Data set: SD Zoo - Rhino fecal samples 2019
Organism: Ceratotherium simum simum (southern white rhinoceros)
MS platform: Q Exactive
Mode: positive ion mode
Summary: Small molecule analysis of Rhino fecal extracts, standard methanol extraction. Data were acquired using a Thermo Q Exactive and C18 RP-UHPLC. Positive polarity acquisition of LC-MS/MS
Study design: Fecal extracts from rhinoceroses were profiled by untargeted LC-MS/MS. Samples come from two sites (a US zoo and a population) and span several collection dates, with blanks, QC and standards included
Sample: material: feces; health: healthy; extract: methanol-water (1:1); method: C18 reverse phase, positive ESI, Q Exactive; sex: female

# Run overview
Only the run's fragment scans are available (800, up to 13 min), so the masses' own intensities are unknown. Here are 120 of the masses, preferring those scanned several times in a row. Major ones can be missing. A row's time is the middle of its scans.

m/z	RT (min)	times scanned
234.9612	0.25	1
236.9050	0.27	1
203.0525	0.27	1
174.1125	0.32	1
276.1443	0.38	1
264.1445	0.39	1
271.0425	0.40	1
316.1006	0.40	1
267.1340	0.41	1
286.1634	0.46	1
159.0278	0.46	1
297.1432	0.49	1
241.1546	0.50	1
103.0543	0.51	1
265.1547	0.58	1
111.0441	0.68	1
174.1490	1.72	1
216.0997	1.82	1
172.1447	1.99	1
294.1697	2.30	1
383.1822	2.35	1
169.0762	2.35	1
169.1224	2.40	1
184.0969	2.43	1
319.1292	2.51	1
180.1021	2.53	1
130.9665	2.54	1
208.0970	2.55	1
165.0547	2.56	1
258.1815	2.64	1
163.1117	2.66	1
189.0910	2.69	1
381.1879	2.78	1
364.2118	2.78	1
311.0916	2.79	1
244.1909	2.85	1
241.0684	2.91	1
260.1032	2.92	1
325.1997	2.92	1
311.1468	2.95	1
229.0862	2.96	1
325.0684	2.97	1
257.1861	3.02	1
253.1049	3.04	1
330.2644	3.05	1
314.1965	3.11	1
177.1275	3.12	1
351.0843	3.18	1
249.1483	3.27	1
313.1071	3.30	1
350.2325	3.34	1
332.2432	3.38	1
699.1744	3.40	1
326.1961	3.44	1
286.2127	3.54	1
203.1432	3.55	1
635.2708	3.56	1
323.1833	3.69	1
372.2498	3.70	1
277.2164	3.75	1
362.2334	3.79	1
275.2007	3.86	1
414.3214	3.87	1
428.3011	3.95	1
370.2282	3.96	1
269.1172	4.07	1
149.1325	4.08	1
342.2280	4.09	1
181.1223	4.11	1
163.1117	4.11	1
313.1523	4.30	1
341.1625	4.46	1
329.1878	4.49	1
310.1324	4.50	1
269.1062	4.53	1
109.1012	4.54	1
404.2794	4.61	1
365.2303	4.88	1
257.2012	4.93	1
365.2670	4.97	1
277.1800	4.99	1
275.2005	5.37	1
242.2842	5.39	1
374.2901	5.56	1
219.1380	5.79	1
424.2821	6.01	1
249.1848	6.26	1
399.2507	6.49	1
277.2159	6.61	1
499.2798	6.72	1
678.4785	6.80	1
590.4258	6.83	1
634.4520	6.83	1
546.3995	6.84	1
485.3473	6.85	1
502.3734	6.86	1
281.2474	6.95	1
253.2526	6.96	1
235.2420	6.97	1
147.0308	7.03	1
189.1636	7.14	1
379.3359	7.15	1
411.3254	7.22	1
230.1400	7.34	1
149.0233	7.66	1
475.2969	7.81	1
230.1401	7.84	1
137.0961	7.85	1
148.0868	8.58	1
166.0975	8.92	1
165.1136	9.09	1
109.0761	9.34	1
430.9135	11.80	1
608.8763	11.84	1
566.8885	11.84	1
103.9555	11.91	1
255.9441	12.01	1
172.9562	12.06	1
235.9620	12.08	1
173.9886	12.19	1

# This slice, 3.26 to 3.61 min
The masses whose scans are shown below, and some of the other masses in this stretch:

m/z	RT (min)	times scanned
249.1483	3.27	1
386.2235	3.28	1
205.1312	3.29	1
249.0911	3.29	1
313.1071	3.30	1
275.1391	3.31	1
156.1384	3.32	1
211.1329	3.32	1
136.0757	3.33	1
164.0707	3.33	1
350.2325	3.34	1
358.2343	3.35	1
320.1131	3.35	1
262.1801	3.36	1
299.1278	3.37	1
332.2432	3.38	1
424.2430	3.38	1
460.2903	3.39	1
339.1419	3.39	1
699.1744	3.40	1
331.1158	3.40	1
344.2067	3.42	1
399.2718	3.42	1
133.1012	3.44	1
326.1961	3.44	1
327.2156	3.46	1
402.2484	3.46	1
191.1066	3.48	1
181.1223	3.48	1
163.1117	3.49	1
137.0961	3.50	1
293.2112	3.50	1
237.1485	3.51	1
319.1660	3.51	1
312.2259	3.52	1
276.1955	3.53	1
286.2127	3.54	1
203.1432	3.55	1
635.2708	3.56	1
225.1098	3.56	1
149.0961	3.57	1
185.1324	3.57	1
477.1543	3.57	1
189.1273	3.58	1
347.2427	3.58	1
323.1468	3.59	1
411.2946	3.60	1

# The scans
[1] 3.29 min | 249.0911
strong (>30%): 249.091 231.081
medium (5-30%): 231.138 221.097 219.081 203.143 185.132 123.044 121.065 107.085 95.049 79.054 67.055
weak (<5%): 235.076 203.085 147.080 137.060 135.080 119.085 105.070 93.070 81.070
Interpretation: Composition C17H13O2+; not identified further. Confidence 0.99.
Fragment ions: 67.055 C5H7+ | 79.054 C6H7+ | 95.049 C6H7O+ | 123.044 C7H7O2+ | 203.085 C16H11+ loss of CH2O2 | 219.081 C16H11O+ loss of CH2O | 221.097 C16H13O+ loss of CO | 231.081 C17H11O+ loss of H2O | 235.076 C16H11O2+ loss of CH2 | 249.091 C17H13O2+ precursor

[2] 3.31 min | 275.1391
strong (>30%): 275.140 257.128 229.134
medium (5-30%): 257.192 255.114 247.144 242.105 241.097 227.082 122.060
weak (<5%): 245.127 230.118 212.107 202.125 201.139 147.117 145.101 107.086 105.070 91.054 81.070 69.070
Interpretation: Likely formula C15H18N2O3 ([M+H]+, ion C15H19N2O3+). Confidence 0.93.
Fragment ions: 69.070 C5H9+ | 81.070 C6H9+ | 91.054 C7H7+ | 105.070 C8H9+ | 107.086 C8H11+ | 122.060 C7H8NO+ | 145.101 C11H13+ | 147.117 C11H15+ | 201.139 C13H17N2+ loss of C2H2O3 | 212.107 C14H14NO+ loss of CH5NO2 | 227.082 C13H11N2O2+ | 229.134 C14H17N2O+ loss of CH2O2 | 230.118 C14H16NO2+ loss of CH3NO | 241.097 C14H13N2O2+ | 242.105 C14H14N2O2+• | 247.144 C14H19N2O2+ loss of CO | 257.128 C15H17N2O2+ loss of H2O | 275.140 C15H19N2O3+ precursor

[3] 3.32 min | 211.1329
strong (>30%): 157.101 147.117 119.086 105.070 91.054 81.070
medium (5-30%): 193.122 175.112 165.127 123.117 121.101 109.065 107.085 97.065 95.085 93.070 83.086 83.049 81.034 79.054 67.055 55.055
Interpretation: Composition C12H19O3+; not identified further. Confidence 1.00.
Fragment ions: 55.055 C4H7+ | 67.055 C5H7+ | 79.054 C6H7+ | 81.034 C5H5O+ | 81.070 C6H9+ | 83.049 C5H7O+ | 83.086 C6H11+ | 91.054 C7H7+ | 93.070 C7H9+ | 95.085 C7H11+ | 97.065 C6H9O+ | 105.070 C8H9+ | 107.085 C8H11+ | 109.065 C7H9O+ | 119.086 C9H11+ loss of C3H8O3 | 121.101 C9H13+ loss of C3H6O3 | 123.117 C9H15+ loss of C3H4O3 | 147.117 C11H15+ loss of CH2O2 + H2O | 157.101 C12H13+ loss of 3 H2O | 165.127 C11H17O+ loss of CH2O2 | 175.112 C12H15O+ loss of 2 H2O | 193.122 C12H17O2+ loss of H2O

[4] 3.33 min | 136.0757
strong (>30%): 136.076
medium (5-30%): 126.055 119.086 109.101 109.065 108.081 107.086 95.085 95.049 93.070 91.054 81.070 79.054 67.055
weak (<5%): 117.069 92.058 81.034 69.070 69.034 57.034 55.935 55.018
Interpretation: Composition C8H10NO+; not identified further. Confidence 1.00.
Fragment ions: 55.018 C3H3O+ loss of C5H7N | 57.034 C3H5O+ loss of C5H5N | 67.055 C5H7+ loss of C3H3NO | 69.034 C4H5O+ loss of C4H5N | 69.070 C5H9+ loss of C3HNO | 79.054 C6H7+ loss of C2H3NO | 81.034 C5H5O+ loss of C3H5N | 81.070 C6H9+ loss of C2HNO | 91.054 C7H7+ loss of CH3NO | 93.070 C7H9+ loss of HNCO | 95.049 C6H7O+ loss of C2H3N | 108.081 C7H10N+ loss of CO | 109.065 C7H9O+ loss of HCN | 136.076 C8H10NO+ precursor

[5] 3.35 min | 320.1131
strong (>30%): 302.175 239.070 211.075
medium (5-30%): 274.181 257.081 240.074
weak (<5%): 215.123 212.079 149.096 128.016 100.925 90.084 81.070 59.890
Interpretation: Likely formula C16H14O6 ([M+NH4]+, ion C16H18NO6+). Confidence 0.91.
Fragment ions: 211.075 C14H11O2+ | 239.070 C15H11O3+ | 257.081 C15H13O4+ loss of CH5NO2

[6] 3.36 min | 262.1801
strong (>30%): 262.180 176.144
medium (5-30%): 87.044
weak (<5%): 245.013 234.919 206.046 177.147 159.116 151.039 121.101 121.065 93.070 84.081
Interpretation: Composition C16H24NO2+; not identified further. Confidence 0.94.
Fragment ions: 87.044 C4H7O2+ | 93.070 C7H9+ | 176.144 C12H18N+ loss of C4H6O2 | 262.180 C16H24NO2+ precursor

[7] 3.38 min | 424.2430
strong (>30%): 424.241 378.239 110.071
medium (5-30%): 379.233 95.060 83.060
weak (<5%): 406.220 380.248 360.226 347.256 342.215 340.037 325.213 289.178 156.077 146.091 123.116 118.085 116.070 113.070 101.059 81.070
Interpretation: Small ions: 156.077 C6H10N3O2+, 116.070 C5H10NO2+, 110.071 C5H8N3+, 101.059 C5H9O2+, 95.060 C5H7N2+, 83.060 C4H7N2+, 81.070 C6H9+. Commonly read as 110.071 (histidine immonium), though other structures fit. Ranked ion formulas (unconfirmed): C21H34N3O6+, score 0.19. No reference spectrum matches.

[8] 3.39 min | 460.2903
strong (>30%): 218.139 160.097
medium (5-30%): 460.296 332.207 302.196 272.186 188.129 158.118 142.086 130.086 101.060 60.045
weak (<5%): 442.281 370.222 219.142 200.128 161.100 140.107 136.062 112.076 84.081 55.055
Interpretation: Formula only (level 4): ion C23H42NO8+; adduct uncertain.
Fragment ions: 60.045 C2H6NO+ | 101.060 C5H9O2+ | 130.086 C6H12NO2+ | 142.086 C7H12NO2+ | 158.118 C8H16NO2+ | 160.097 C7H14NO3+ | 188.129 C9H18NO3+ | 218.139 C10H20NO4+ | 272.186 C14H26NO4+ | 302.196 C15H28NO5+ | 332.207 C16H30NO6+ | 442.281 C23H40NO7+ loss of H2O | 460.296 C23H42NO8+ precursor

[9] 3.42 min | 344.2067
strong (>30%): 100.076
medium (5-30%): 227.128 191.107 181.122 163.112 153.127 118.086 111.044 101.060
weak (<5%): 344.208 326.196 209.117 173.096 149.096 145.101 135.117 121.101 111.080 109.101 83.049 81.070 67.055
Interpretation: Likely formula C17H29NO6 ([M+H]+, ion C17H30NO6+). Confidence 0.72.
Fragment ions: 100.076 C5H10NO+ | 101.060 C5H9O2+ | 109.101 C8H13+ | 111.044 C6H7O2+ | 111.080 C7H11O+ | 118.086 C5H12NO2+ | 135.117 C10H15+ | 153.127 C10H17O+ | 163.112 C11H15O+ | 181.122 C11H17O2+ | 209.117 C12H17O3+ | 227.128 C12H19O4+ | 344.208 C17H30NO6+ precursor

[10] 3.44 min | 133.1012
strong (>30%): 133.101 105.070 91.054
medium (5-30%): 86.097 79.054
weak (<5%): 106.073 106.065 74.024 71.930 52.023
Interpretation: Composition C10H13+; not identified further. Confidence 1.00.
Fragment ions: 79.054 C6H7+ loss of C4H6 | 91.054 C7H7+ loss of C3H6 | 105.070 C8H9+ loss of C2H4 | 133.101 C10H13+ precursor

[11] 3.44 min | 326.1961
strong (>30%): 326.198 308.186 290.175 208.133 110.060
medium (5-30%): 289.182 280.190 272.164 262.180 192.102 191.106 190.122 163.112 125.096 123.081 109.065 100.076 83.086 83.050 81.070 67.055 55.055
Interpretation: Composition C17H28NO5+; not identified further. Confidence 0.99.
Fragment ions: 55.055 C4H7+ | 67.055 C5H7+ | 81.070 C6H9+ | 83.050 C5H7O+ | 83.086 C6H11+ | 100.076 C5H10NO+ | 109.065 C7H9O+ | 110.060 C6H8NO+ | 123.081 C8H11O+ | 125.096 C8H13O+ | 163.112 C11H15O+ | 190.122 C12H16NO+ | 191.106 C12H15O2+ | 192.102 C11H14NO2+ | 208.133 C12H18NO2+ | 262.180 C16H24NO2+ loss of CH2O2 + H2O | 272.164 C17H22NO2+ loss of 3 H2O | 280.190 C16H26NO3+ loss of CH2O2 | 290.175 C17H24NO3+ loss of 2 H2O | 308.186 C17H26NO4+ loss of H2O | 326.198 C17H28NO5+ precursor

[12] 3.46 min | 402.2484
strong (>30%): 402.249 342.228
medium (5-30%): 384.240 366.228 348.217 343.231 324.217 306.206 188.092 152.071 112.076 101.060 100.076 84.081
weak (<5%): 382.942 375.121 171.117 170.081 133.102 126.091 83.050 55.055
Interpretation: Likely formula C20H35NO7 ([M+H]+, ion C20H36NO7+). Confidence 0.84.
Fragment ions: 55.055 C4H7+ | 83.050 C5H7O+ | 84.081 C5H10N+ | 100.076 C5H10NO+ | 101.060 C5H9O2+ | 112.076 C6H10NO+ | 126.091 C7H12NO+ | 133.102 C10H13+ | 152.071 C8H10NO2+ | 170.081 C8H12NO3+ | 171.117 C13H15+ | 188.092 C8H14NO4+ | 306.206 C18H28NO3+ | 324.217 C18H30NO4+ loss of C2H6O3 | 342.228 C18H32NO5+ loss of C2H4O2 | 348.217 C20H30NO4+ loss of 3 H2O | 366.228 C20H32NO5+ loss of 2 H2O | 402.249 C20H36NO7+ precursor

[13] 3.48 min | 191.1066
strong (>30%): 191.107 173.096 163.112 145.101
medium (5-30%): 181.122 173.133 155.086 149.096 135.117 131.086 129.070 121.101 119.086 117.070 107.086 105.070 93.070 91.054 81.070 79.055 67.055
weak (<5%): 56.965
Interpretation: Composition C12H15O2+; not identified further. Confidence 1.00.
Fragment ions: 67.055 C5H7+ | 79.055 C6H7+ | 81.070 C6H9+ | 91.054 C7H7+ | 93.070 C7H9+ loss of C5H6O2 | 105.070 C8H9+ loss of C4H6O2 | 107.086 C8H11+ loss of C4H4O2 | 117.070 C9H9+ loss of C3H6O2 | 119.086 C9H11+ loss of C3H4O2 | 121.101 C9H13+ loss of C3H2O2 | 129.070 C10H9+ loss of C2H6O2 | 131.086 C10H11+ loss of C2H4O2 | 135.117 C10H15+ loss of C2O2 | 145.101 C11H13+ loss of CH2O2 | 149.096 C10H13O+ loss of C2H2O | 155.086 C12H11+ loss of 2 H2O | 163.112 C11H15O+ loss of CO | 173.096 C12H13O+ loss of H2O | 191.107 C12H15O2+ precursor

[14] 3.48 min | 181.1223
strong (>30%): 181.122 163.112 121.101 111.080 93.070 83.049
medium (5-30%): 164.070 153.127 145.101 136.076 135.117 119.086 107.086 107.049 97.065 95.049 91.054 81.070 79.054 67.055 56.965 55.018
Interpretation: Composition C11H17O2+; not identified further. Confidence 1.00.
Fragment ions: 55.018 C3H3O+ | 67.055 C5H7+ | 79.054 C6H7+ | 81.070 C6H9+ | 83.049 C5H7O+ loss of C6H10O | 91.054 C7H7+ loss of C4H10O2 | 93.070 C7H9+ loss of C4H8O2 | 95.049 C6H7O+ loss of C5H10O | 97.065 C6H9O+ loss of C5H8O | 107.049 C7H7O+ loss of C4H10O | 107.086 C8H11+ loss of C3H6O2 | 111.080 C7H11O+ loss of C4H6O | 119.086 C9H11+ loss of C2H6O2 | 121.101 C9H13+ loss of C2H4O2 | 135.117 C10H15+ loss of CH2O2 | 145.101 C11H13+ loss of 2 H2O | 153.127 C10H17O+ loss of CO | 163.112 C11H15O+ loss of H2O | 181.122 C11H17O2+ precursor

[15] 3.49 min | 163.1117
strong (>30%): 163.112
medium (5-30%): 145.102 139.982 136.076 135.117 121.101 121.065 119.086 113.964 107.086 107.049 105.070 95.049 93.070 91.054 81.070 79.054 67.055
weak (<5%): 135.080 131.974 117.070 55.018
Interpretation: Composition C11H15O+; not identified further. Confidence 1.00.
Fragment ions: 55.018 C3H3O+ | 67.055 C5H7+ loss of C6H8O | 79.054 C6H7+ loss of C5H8O | 81.070 C6H9+ loss of C5H6O | 91.054 C7H7+ loss of C4H8O | 93.070 C7H9+ loss of C4H6O | 95.049 C6H7O+ loss of C5H8 | 105.070 C8H9+ loss of C3H6O | 107.049 C7H7O+ loss of C4H8 | 107.086 C8H11+ loss of C3H4O | 117.070 C9H9+ loss of C2H6O | 119.086 C9H11+ loss of C2H4O | 121.065 C8H9O+ loss of C3H6 | 121.101 C9H13+ loss of C2H2O | 135.080 C9H11O+ loss of C2H4 | 135.117 C10H15+ loss of CO | 145.102 C11H13+ loss of H2O | 163.112 C11H15O+ precursor

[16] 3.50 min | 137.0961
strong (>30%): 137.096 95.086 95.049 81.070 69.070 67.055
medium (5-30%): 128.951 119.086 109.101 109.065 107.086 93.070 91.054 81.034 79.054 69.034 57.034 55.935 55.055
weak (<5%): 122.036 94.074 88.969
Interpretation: Composition C9H13O+; not identified further. Confidence 1.00.
Fragment ions: 55.055 C4H7+ loss of C5H6O | 57.034 C3H5O+ loss of C6H8 | 67.055 C5H7+ loss of C4H6O | 69.034 C4H5O+ loss of C5H8 | 69.070 C5H9+ loss of C4H4O | 79.054 C6H7+ loss of C3H6O | 81.034 C5H5O+ loss of C4H8 | 81.070 C6H9+ loss of C3H4O | 91.054 C7H7+ loss of C2H6O | 93.070 C7H9+ loss of C2H4O | 95.049 C6H7O+ loss of C3H6 | 95.086 C7H11+ loss of C2H2O | 107.086 C8H11+ loss of CH2O | 109.065 C7H9O+ loss of C2H4 | 109.101 C8H13+ loss of CO | 119.086 C9H11+ loss of H2O | 137.096 C9H13O+ precursor

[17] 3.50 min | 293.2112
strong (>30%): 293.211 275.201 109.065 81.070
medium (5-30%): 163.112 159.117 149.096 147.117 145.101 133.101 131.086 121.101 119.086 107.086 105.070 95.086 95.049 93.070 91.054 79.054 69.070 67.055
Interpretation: Composition C18H29O3+; not identified further. Confidence 1.00. Class: Fatty Acyls.
Fragment ions: 67.055 C5H7+ | 69.070 C5H9+ | 79.054 C6H7+ | 81.070 C6H9+ | 91.054 C7H7+ | 93.070 C7H9+ | 95.049 C6H7O+ | 95.086 C7H11+ | 105.070 C8H9+ | 107.086 C8H11+ | 109.065 C7H9O+ | 119.086 C9H11+ | 121.101 C9H13+ | 131.086 C10H11+ | 133.101 C10H13+ | 145.101 C11H13+ | 147.117 C11H15+ | 149.096 C10H13O+ | 159.117 C12H15+ | 163.112 C11H15O+ | 275.201 C18H27O2+ loss of H2O | 293.211 C18H29O3+ precursor

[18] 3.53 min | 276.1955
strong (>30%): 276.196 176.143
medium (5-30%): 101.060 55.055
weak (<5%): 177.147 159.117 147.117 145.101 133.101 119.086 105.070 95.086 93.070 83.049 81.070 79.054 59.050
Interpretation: Composition C17H26NO2+; not identified further. Confidence 0.99.
Fragment ions: 55.055 C4H7+ | 83.049 C5H7O+ | 101.060 C5H9O2+ | 119.086 C9H11+ | 133.101 C10H13+ | 176.143 C12H18N+ | 276.196 C17H26NO2+ precursor

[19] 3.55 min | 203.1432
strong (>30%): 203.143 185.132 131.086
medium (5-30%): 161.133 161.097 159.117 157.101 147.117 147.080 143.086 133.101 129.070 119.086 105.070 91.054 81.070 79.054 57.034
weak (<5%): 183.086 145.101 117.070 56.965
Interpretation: Composition C14H19O+; not identified further. Confidence 1.00.
Fragment ions: 57.034 C3H5O+ | 79.054 C6H7+ | 81.070 C6H9+ | 91.054 C7H7+ | 105.070 C8H9+ loss of C6H10O | 117.070 C9H9+ loss of C5H10O | 119.086 C9H11+ loss of C5H8O | 129.070 C10H9+ loss of C4H10O | 131.086 C10H11+ loss of C4H8O | 133.101 C10H13+ loss of C4H6O | 143.086 C11H11+ loss of C3H8O | 145.101 C11H13+ loss of C3H6O | 147.080 C10H11O+ loss of C4H8 | 147.117 C11H15+ loss of C3H4O | 157.101 C12H13+ loss of C2H6O | 159.117 C12H15+ loss of C2H4O | 161.097 C11H13O+ loss of C3H6 | 161.133 C12H17+ loss of C2H2O | 185.132 C14H17+ loss of H2O | 203.143 C14H19O+ precursor

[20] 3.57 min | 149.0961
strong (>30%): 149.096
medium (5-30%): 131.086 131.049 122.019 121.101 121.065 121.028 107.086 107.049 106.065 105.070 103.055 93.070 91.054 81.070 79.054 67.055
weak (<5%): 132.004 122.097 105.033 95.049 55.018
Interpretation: Composition C10H13O+; not identified further. Confidence 1.00.
Fragment ions: 55.018 C3H3O+ loss of C7H10 | 67.055 C5H7+ loss of C5H6O | 79.054 C6H7+ loss of C4H6O | 81.070 C6H9+ loss of C4H4O | 91.054 C7H7+ loss of C3H6O | 93.070 C7H9+ loss of C3H4O | 95.049 C6H7O+ loss of C4H6 | 103.055 C8H7+ loss of C2H6O | 105.033 C7H5O+ loss of C3H8 | 105.070 C8H9+ loss of C2H4O | 107.049 C7H7O+ loss of C3H6 | 107.086 C8H11+ loss of C2H2O | 121.065 C8H9O+ loss of C2H4 | 121.101 C9H13+ loss of CO | 131.086 C10H11+ loss of H2O | 149.096 C10H13O+ precursor

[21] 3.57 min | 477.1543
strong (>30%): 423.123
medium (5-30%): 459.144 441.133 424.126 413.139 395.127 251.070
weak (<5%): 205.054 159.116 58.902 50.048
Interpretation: Composition C27H25O8+; not identified further. Confidence 0.92.
Fragment ions: 251.070 C16H11O3+ | 395.127 C26H19O4+ | 413.139 C26H21O5+ loss of CH2O2 + H2O | 423.123 C27H19O5+ loss of 3 H2O | 441.133 C27H21O6+ loss of 2 H2O | 459.144 C27H23O7+ loss of H2O

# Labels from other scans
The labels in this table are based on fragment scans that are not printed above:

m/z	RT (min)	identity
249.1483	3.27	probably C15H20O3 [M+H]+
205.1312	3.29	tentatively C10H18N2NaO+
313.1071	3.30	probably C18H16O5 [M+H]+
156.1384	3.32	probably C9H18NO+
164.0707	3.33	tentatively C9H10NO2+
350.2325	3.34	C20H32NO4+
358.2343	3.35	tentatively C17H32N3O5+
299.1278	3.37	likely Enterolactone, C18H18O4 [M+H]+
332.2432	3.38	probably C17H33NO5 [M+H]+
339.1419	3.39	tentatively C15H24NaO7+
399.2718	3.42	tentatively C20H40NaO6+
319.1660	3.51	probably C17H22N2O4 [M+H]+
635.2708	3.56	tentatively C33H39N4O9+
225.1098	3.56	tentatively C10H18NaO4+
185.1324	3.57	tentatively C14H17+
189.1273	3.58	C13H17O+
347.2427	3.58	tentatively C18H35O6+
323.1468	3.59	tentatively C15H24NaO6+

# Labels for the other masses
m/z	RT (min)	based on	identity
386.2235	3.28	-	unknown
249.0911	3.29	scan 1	C17H13O2+
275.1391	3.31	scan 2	probably C15H18N2O3 [M+H]+
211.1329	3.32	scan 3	C12H19O3+
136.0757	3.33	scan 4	C8H10NO+
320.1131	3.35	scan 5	probably C16H14O6 [M+NH4]+
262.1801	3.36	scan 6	C16H24NO2+
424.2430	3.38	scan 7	unknown
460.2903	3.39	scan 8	C23H42NO8+
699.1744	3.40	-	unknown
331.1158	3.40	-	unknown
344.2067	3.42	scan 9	probably C17H29NO6 [M+H]+
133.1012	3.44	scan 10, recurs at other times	C10H13+ (perhaps background, or a peak's tail)
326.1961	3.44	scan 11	C17H28NO5+
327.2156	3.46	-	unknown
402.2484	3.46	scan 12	probably C20H35NO7 [M+H]+
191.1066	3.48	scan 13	C12H15O2+
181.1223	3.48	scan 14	C11H17O2+
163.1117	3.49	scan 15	C11H15O+
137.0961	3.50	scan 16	C9H13O+
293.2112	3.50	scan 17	C18H29O3+
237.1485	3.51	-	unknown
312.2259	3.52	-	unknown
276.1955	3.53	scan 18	C17H26NO2+
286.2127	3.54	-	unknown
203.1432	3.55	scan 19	C14H19O+
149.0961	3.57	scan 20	C10H13O+
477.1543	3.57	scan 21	C27H25O8+
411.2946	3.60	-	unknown